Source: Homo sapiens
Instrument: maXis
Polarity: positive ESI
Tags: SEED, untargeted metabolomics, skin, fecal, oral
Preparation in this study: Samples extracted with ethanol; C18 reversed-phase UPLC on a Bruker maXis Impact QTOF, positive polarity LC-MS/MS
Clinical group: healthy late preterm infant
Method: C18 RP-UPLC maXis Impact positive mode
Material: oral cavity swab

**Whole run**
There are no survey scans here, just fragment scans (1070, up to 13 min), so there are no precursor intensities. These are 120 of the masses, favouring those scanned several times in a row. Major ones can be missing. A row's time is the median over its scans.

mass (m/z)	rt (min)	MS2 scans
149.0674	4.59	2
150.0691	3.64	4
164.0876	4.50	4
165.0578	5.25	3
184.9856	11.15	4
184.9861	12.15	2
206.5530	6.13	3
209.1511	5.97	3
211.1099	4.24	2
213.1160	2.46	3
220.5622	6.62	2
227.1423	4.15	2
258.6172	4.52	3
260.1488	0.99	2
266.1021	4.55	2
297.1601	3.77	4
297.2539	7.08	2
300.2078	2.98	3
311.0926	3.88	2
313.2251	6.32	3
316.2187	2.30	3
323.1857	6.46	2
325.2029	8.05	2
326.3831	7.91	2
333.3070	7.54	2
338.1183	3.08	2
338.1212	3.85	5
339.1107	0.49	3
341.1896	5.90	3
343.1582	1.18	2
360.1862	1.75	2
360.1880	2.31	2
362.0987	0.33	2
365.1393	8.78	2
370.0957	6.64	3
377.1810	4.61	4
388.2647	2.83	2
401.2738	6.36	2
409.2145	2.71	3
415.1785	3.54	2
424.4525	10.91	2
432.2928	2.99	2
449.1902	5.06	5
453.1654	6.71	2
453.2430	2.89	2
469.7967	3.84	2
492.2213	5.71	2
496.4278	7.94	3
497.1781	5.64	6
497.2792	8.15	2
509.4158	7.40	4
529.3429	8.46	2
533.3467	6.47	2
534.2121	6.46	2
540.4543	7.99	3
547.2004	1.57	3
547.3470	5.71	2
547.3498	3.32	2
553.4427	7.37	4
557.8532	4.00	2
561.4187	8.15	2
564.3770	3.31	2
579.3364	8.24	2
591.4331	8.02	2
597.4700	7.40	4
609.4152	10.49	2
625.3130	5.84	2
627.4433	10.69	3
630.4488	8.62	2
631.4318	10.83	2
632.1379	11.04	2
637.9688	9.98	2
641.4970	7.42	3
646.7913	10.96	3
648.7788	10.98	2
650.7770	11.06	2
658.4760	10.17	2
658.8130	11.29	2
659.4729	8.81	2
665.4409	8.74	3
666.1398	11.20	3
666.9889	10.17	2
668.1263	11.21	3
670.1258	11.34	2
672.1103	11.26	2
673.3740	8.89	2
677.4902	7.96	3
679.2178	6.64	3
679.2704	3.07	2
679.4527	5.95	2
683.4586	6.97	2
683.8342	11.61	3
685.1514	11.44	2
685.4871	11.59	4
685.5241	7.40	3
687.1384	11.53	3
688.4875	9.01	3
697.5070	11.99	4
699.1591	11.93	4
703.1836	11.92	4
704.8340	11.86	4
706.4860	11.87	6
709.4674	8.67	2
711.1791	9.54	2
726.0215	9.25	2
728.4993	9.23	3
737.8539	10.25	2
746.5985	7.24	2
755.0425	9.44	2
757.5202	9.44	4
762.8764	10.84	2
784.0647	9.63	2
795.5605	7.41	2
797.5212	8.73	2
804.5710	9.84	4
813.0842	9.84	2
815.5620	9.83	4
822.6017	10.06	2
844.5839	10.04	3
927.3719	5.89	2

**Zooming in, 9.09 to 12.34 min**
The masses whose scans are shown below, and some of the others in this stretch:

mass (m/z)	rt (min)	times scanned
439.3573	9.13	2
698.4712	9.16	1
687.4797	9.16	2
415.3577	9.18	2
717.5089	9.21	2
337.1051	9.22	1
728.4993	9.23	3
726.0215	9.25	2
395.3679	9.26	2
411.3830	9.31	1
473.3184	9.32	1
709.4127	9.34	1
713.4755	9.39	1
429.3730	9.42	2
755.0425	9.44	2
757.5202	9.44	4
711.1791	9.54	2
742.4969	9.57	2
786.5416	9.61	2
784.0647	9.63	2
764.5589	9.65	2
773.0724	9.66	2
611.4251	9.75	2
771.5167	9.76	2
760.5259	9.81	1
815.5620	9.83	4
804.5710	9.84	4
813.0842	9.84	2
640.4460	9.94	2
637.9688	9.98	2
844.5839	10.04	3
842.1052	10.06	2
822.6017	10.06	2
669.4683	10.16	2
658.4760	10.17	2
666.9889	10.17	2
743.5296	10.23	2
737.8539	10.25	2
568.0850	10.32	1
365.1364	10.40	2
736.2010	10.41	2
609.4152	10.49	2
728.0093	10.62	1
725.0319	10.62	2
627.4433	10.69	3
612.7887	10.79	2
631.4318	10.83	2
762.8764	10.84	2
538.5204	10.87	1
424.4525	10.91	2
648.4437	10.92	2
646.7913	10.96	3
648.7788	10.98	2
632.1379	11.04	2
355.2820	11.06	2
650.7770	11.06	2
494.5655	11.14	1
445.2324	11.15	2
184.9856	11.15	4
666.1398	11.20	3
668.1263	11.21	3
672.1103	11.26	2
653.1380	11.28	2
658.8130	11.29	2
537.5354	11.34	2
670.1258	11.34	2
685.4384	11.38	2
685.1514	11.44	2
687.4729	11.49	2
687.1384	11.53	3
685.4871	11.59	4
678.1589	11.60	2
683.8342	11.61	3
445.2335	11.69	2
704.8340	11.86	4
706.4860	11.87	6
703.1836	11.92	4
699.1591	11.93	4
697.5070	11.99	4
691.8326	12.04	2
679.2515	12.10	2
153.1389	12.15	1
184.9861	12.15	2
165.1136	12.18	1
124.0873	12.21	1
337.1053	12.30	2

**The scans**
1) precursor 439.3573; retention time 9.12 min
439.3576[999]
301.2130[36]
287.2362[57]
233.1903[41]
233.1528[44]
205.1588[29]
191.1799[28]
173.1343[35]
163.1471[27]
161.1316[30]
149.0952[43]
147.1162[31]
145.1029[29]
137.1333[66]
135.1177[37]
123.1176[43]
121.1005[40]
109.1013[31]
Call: Ion C30H47O2+, likely [M+H]+ of C30H46O2; structure open. Class: Prenol lipids.
Peak assignments:
439.3576 = C30H47O2+ precursor
287.2362 = C20H31O+ loss of C10H16O
233.1903 = C16H25O+
233.1528 = C15H21O2+
205.1588 = C14H21O+
191.1799 = C14H23+
173.1343 = C13H17+
163.1471 = C12H19+
161.1316 = C12H17+
149.0952 = C10H13O+
147.1162 = C11H15+
145.1029 = C11H13+
137.1333 = C10H17+
135.1177 = C10H15+
123.1176 = C9H15+
121.1005 = C9H13+
109.1013 = C8H13+
Structure candidates for C30H46O2 [M+H]+, most likely first:
CC1(CO)CCC2(C)CCC3(C)C(=CC(=O)C4C5(C)CC=CC(C)(C)C5CCC43C)C2C1 0.06
Olean-12-ene-3,11-dione, CC1(C)CCC2(C)CCC3(C)C(=CC(=O)C4C5(C)CCC(=O)C(C)(C)C5CCC43C)C2C1 0.06
CC1CCC2(C)CCC3(C)C(=CC(=O)C4C5(C)CCC(=O)C(C)(C)C5CCC43C)C2C1C 0.05
not listed 0.83

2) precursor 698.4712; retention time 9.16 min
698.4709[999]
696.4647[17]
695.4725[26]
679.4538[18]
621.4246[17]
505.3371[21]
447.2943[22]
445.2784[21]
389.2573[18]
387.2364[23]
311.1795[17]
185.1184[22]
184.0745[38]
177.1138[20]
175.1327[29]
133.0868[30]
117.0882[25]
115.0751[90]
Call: A weak lead: PC 30:4, C38H68NO8P, [M+H]+. A better scan would help confirm this.
Peak assignments:
698.4709 = C38H69NO8P+ precursor
185.1184 = C10H17O3+
175.1327 = C9H19O3+
115.0751 = C6H11O2+

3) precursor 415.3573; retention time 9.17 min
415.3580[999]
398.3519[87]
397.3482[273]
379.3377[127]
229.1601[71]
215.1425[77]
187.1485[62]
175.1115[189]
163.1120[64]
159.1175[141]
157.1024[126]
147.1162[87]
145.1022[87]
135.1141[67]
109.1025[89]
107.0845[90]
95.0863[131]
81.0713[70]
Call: Ion C28H47O2+, likely [M+H]+ of C28H46O2; structure open. Class: Steroids and steroid derivatives. A better scan would help confirm this.
Peak assignments:
415.3580 = C28H47O2+ precursor
397.3482 = C28H45O+ loss of H2O
379.3377 = C28H43+ loss of 2 H2O
229.1601 = C16H21O+ loss of C12H26O
215.1425 = C15H19O+
187.1485 = C14H19+
175.1115 = C12H15O+
163.1120 = C11H15O+
159.1175 = C12H15+
157.1024 = C12H13+
147.1162 = C11H15+
145.1022 = C11H13+
109.1025 = C8H13+
107.0845 = C8H11+
95.0863 = C7H11+
81.0713 = C6H9+
Structure candidates for C28H46O2 [M+H]+, most likely first:
7-Ketocampesterol, CC(C)C(C)CCC(C)C1CCC2C3C(=O)C=C4CC(O)CCC4(C)C3CCC12C 0.16
CCC(CCCC1CCC2C3C(=O)C=C4CC(O)CCC4(C)C3CCC12C)C(C)C 0.09
CC(CCCC(C)(C)C)C1CCC2C3C(=O)C=C4CC(O)CCC4(C)C3CCC12C 0.06
not listed 0.69

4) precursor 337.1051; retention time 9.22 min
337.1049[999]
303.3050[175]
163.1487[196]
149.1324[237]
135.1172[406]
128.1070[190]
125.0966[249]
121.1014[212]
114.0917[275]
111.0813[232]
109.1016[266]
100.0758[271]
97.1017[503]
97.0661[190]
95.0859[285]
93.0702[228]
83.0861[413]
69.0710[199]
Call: Ion formula probably C18H18NaO5+. A better scan would help confirm this.
Peak assignments:
337.1049 = C18H18NaO5+ precursor
135.1172 = C10H15+
125.0966 = C8H13O+
121.1014 = C9H13+
111.0813 = C7H11O+
109.1016 = C8H13+
97.1017 = C7H13+
97.0661 = C6H9O+
95.0859 = C7H11+
93.0702 = C7H9+
83.0861 = C6H11+
69.0710 = C5H9+

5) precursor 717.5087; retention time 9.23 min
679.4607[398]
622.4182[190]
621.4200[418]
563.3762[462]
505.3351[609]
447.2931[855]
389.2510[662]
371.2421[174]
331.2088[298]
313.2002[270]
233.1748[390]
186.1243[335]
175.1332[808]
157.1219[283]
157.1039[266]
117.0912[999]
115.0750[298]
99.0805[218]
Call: Tentative formulas, best first: C46H69O6+, score 0.23.

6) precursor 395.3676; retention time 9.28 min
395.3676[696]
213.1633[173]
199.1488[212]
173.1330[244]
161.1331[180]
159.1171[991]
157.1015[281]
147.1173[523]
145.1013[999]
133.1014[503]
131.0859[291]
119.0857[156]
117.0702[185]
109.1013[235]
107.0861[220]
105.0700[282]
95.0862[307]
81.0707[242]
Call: Ion formula probably C29H47+. Class: Steroids and steroid derivatives.
Peak assignments:
395.3676 = C29H47+ precursor
213.1633 = C16H21+ loss of C13H26
199.1488 = C15H19+ loss of C14H28
173.1330 = C13H17+
161.1331 = C12H17+
159.1171 = C12H15+
157.1015 = C12H13+
147.1173 = C11H15+
145.1013 = C11H13+
133.1014 = C10H13+
131.0859 = C10H11+
119.0857 = C9H11+
117.0702 = C9H9+
109.1013 = C8H13+
107.0861 = C8H11+
105.0700 = C8H9+
95.0862 = C7H11+
81.0707 = C6H9+
Structure candidates, most likely first:
Ikshusterol, CCC(CCC(C)C1CCC2C3C(O)C=C4CC(O)CCC4(C)C3CCC12C)C(C)C as [M+H-2H2O]+ 0.19
Stigmast-4-ene-3,6-diol, CCC(CCC(C)C1CCC2C3CC(O)C4=CC(O)CCC4(C)C3CCC12C)C(C)C as [M+H-2H2O]+ 0.04
CCC(CCC(C)C1CCC2C3C=CC4=CC=CCC4(C)C3CCC12C)C(C)C as [M+H]+ 0.04
not listed 0.73

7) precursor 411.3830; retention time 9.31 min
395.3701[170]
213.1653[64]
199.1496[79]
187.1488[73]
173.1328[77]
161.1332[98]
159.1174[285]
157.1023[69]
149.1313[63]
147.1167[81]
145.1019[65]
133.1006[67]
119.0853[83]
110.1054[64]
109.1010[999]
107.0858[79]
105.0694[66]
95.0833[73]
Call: Ion C26H51O3+, likely [M+H]+ of C26H50O3; structure open. A better scan would help confirm this.
Peak assignments:
187.1488 = C14H19+
173.1328 = C13H17+
161.1332 = C12H17+
159.1174 = C12H15+
149.1313 = C11H17+
147.1167 = C11H15+
145.1019 = C11H13+
133.1006 = C10H13+
119.0853 = C9H11+
109.1010 = C8H13+
107.0858 = C8H11+
105.0694 = C8H9+

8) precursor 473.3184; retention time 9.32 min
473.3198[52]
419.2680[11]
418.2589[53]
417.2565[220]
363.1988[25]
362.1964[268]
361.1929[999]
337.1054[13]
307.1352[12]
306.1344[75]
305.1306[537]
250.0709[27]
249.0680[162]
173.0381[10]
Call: Ion C29H46O3P+, likely [M+H]+ of C29H45O3P; structure open. Class: Benzene and substituted derivatives.
Peak assignments:
473.3198 = C29H46O3P+ precursor
417.2565 = C25H38O3P+ loss of C4H8
361.1929 = C21H30O3P+ loss of C8H16
305.1306 = C17H22O3P+ loss of C12H24
Structure candidates for C29H45O3P [M+H]+, most likely first:
CC(C)(C)c1ccc(OP(C)(=O)Oc2ccc(C(C)(C)C)cc2C(C)(C)C)c(C(C)(C)C)c1 0.25
bis(2,4-ditert-butylphenyl) methyl phosphite, COP(Oc1ccc(C(C)(C)C)cc1C(C)(C)C)Oc1ccc(C(C)(C)C)cc1C(C)(C)C 0.14
Cc1cc(C(C)(C)C)c(OP(O)Oc2ccc(C(C)(C)C)cc2C(C)(C)C)c(C(C)(C)C)c1 0.11
not listed 0.50

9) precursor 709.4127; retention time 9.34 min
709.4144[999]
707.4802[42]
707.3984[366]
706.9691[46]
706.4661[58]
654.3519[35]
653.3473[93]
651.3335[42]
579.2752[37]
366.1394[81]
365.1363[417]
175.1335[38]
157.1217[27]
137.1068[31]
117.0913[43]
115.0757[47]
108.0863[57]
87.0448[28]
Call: Tentative formulas, best first: C45H57O7+, score 0.11. Mass differences fit C4H8 to 653.3473. By mass alone: 87.0448 C4H7O2+.

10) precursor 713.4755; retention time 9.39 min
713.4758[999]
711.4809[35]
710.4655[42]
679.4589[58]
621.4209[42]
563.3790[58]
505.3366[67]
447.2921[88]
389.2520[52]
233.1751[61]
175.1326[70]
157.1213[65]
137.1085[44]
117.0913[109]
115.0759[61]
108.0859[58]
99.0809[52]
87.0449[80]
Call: By mass alone: 137.1085 C8H13N2+, 87.0449 C4H7O2+.

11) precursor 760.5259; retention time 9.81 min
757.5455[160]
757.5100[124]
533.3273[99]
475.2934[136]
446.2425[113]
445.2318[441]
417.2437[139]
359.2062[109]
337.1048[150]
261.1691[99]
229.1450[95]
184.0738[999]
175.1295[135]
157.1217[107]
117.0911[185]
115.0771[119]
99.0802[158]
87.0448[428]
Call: ether phosphatidylcholine; PC O-36:8; C44H74NO7P; [M+H]+.
Peak assignments:
445.2318 = C22H38O7P+
229.1450 = C12H21O4+
184.0738 = C5H15NO4P+
157.1217 = C9H17O2+
117.0911 = C6H13O2+
115.0771 = C6H11O2+
99.0802 = C6H11O+
87.0448 = C4H7O2+

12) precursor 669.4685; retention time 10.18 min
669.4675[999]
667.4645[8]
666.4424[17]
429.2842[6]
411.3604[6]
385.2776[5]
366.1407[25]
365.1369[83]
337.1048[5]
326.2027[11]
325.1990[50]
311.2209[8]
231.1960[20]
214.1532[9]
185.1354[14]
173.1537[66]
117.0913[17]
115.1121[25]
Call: Tentative formulas, best first: C41H65O7+, score 0.09.

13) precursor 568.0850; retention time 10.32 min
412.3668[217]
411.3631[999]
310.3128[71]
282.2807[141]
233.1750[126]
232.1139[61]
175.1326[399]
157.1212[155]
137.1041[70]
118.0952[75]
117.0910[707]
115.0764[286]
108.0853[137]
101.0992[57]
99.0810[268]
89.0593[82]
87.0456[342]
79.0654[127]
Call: By mass alone: 89.0593 C4H9O2+, 87.0456 C4H7O2+.

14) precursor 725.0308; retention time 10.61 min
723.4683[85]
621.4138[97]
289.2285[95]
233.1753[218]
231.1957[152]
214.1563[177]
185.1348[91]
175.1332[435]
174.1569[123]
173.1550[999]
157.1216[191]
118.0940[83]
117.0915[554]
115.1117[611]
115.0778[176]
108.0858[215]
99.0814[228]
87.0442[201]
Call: By mass alone: 87.0442 C4H7O2+.

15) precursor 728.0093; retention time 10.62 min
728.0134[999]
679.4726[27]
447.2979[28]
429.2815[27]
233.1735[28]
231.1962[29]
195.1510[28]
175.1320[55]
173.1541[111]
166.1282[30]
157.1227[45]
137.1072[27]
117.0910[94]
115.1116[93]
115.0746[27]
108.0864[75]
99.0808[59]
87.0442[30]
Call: By mass alone: 87.0442 C4H7O2+.

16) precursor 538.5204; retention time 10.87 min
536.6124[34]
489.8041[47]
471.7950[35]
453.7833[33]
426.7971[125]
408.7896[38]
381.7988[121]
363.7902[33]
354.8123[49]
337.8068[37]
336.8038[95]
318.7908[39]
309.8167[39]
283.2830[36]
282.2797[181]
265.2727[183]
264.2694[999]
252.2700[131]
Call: [M+H]+ of Cer 18:1;O2/16:0, C34H67NO3 (rule-based lipid annotation).
Peak assignments:
282.2797 = C18H36NO+
264.2694 = C18H34N+
252.2700 = C17H34N+

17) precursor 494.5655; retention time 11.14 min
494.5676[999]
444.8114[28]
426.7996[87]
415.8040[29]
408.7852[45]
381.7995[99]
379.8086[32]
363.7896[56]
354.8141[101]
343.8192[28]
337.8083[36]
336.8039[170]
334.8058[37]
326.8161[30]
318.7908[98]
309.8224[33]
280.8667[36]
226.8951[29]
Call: Likely inorganic or metal-containing ion.

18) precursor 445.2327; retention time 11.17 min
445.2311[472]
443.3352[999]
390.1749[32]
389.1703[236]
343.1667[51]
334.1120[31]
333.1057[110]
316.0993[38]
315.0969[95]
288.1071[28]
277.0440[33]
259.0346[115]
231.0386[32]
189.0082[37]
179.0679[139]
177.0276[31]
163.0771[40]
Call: Ion formula probably C20H39NaO7P+.

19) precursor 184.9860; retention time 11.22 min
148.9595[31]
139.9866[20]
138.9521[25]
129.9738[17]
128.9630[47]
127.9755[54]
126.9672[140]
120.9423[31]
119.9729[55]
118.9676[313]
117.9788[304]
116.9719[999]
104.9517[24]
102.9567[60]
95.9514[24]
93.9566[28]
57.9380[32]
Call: Likely inorganic or metal-containing ion.

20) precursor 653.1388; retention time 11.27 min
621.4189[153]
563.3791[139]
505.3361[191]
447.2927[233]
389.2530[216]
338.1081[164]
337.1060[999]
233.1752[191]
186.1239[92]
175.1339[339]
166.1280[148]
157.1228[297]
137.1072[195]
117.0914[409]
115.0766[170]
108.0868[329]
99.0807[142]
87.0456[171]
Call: By mass alone: 87.0456 C4H7O2+.

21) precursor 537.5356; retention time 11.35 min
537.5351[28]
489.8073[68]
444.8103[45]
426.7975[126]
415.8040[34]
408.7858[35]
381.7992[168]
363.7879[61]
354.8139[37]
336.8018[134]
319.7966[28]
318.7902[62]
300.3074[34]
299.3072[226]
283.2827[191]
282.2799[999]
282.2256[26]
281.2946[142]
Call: Tentatively N-[2-(hexadecanoylamino)ethyl]hexadecanamide, CCCCCCCCCCCCCCCC(=O)NCCNC(=O)CCCCCCCCCCCCCCC or a related isomer (C34H68N2O2, [M+H]+). Class: Fatty Acyls.
Peak assignments:
537.5351 = C34H69N2O2+ precursor
299.3072 = C18H39N2O+
282.2799 = C18H36NO+
281.2946 = C18H37N2+

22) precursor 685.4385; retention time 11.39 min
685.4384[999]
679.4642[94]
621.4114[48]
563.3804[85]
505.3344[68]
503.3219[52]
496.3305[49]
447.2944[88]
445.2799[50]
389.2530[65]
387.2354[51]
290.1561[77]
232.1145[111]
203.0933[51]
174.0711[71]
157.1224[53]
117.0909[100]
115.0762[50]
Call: Ion formula probably C42H63NaO4P+. This ion alone may not settle the call.

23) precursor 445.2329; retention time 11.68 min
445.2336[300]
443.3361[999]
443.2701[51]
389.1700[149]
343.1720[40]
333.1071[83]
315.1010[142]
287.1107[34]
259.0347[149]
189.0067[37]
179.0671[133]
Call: Ion formula probably C20H39NaO7P+.

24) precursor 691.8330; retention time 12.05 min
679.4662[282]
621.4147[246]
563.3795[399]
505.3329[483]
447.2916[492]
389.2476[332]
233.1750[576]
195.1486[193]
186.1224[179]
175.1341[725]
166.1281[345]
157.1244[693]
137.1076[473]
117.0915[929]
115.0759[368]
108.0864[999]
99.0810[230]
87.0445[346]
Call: By mass alone: 157.1244 C9H17O2+, 87.0445 C4H7O2+.

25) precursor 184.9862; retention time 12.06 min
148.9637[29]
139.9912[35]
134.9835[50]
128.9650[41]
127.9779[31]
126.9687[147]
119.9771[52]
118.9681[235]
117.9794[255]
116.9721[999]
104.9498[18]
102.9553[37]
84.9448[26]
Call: Likely inorganic or metal-containing ion.

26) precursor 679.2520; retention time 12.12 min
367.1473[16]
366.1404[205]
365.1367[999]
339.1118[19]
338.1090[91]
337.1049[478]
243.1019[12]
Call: Tentative formulas, best first: C40H39O10+, score 0.17.

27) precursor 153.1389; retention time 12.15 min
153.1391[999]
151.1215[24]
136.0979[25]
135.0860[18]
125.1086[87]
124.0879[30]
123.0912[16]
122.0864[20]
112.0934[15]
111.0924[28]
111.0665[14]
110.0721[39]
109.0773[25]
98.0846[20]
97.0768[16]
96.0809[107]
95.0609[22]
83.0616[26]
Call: Composition C9H17N2+; not identified further.
Peak assignments:
153.1391 = C9H17N2+ precursor
125.1086 = C7H13N2+ loss of C2H4
123.0912 = C7H11N2+ loss of C2H6
111.0924 = C6H11N2+ loss of C3H6
109.0773 = C6H9N2+ loss of C3H8
97.0768 = C5H9N2+ loss of C4H8
96.0809 = C6H10N+ loss of C3H7N
95.0609 = C5H7N2+ loss of C4H10
83.0616 = C4H7N2+ loss of C5H10

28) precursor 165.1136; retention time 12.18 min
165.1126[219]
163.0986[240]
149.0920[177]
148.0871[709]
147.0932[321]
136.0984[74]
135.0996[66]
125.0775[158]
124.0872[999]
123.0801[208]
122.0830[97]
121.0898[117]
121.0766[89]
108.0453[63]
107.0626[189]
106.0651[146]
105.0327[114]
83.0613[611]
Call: Ion formula probably C8H13N4+.
Peak assignments:
165.1126 = C8H13N4+ precursor
148.0871 = C8H10N3+ loss of NH3
124.0872 = C6H10N3+ loss of C2H3N
121.0766 = C7H9N2+ loss of CH4N2
106.0651 = C7H8N+ loss of CH5N3
83.0613 = C4H7N2+ loss of C4H6N2

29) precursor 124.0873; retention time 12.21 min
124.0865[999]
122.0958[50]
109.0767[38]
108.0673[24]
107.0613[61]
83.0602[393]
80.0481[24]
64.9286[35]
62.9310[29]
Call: Composition C6H10N3+; not identified further.
Peak assignments:
124.0865 = C6H10N3+ precursor
107.0613 = C6H7N2+ loss of NH3
83.0602 = C4H7N2+ loss of C2H3N
80.0481 = C5H6N+ loss of CH4N2

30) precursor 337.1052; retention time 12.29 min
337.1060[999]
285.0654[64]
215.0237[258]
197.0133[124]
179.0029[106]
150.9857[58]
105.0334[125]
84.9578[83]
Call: Ion formula probably C18H18NaO5+. A better scan would help confirm this.

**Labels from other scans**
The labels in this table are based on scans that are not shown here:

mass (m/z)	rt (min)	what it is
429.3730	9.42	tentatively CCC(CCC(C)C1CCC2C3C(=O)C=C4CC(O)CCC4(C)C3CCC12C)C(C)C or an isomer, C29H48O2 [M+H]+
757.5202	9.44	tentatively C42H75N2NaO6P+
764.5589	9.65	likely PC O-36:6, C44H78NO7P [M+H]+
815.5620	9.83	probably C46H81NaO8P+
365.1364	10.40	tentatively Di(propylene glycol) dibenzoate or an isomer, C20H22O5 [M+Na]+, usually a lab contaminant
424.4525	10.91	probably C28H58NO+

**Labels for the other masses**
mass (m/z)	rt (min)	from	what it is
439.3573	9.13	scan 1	probably C30H46O2 [M+H]+
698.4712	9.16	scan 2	tentatively PC 30:4, C38H68NO8P [M+H]+
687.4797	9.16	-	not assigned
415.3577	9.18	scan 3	probably C28H46O2 [M+H]+
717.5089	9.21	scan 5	not assigned
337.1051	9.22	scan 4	tentatively C18H18NaO5+
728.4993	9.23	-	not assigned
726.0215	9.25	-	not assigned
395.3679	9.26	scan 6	tentatively C29H47+
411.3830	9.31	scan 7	probably C26H50O3 [M+H]+
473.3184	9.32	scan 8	probably C29H45O3P [M+H]+
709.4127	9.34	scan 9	not assigned
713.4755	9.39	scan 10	not assigned
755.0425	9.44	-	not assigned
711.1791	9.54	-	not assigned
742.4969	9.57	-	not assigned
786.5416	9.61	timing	probably [M+Na]+ of the molecule that gives 764.5589 (likely PC O-36:6)
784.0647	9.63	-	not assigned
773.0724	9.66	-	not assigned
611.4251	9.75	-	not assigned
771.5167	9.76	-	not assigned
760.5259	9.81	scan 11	PC O-36:8, C44H74NO7P [M+H]+
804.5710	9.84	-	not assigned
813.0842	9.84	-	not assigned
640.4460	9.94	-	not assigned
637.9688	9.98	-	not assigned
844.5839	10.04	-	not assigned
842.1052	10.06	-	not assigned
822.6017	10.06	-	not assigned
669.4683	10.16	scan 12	not assigned
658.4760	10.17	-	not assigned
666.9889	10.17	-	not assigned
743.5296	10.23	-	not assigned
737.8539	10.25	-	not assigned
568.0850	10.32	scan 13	not assigned
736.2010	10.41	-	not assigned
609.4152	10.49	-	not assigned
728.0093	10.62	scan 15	not assigned
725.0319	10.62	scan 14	not assigned
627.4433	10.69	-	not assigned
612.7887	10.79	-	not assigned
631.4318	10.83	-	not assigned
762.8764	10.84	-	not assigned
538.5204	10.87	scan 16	Cer 18:1;O2/16:0, C34H67NO3 [M+H]+
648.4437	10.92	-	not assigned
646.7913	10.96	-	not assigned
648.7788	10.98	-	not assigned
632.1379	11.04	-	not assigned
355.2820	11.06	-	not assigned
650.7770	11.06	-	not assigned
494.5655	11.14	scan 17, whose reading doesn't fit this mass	not assigned
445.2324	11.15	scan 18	tentatively C20H39NaO7P+
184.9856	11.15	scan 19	probably an inorganic or metal-containing ion
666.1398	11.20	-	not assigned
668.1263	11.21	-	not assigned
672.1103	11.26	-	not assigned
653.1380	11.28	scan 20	not assigned
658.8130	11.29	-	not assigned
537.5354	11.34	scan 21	tentatively N-[2-(hexadecanoylamino)ethyl]hexadecanamide or an isomer, C34H68N2O2 [M+H]+, usually a lab contaminant
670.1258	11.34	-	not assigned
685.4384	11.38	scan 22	tentatively C42H63NaO4P+
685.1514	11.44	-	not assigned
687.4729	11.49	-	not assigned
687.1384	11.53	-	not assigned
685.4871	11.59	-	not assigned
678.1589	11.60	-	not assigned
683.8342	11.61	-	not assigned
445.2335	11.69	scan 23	tentatively C20H39NaO7P+
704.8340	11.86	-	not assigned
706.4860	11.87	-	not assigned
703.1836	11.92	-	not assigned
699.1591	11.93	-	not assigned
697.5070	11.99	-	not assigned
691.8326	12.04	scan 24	not assigned
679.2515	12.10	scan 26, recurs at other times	not assigned (perhaps background, or a peak's tail)
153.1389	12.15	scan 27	C9H17N2+
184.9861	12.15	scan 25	probably an inorganic or metal-containing ion
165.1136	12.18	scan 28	tentatively C8H13N4+
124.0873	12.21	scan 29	C6H10N3+
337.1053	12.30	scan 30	tentatively C18H18NaO5+

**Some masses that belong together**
- At 9.65 min, 2 masses probably come from one molecule, likely PC O-36:6 (C44H78NO7P): 764.5589 [M+H]+ and 786.5416 [M+Na]+.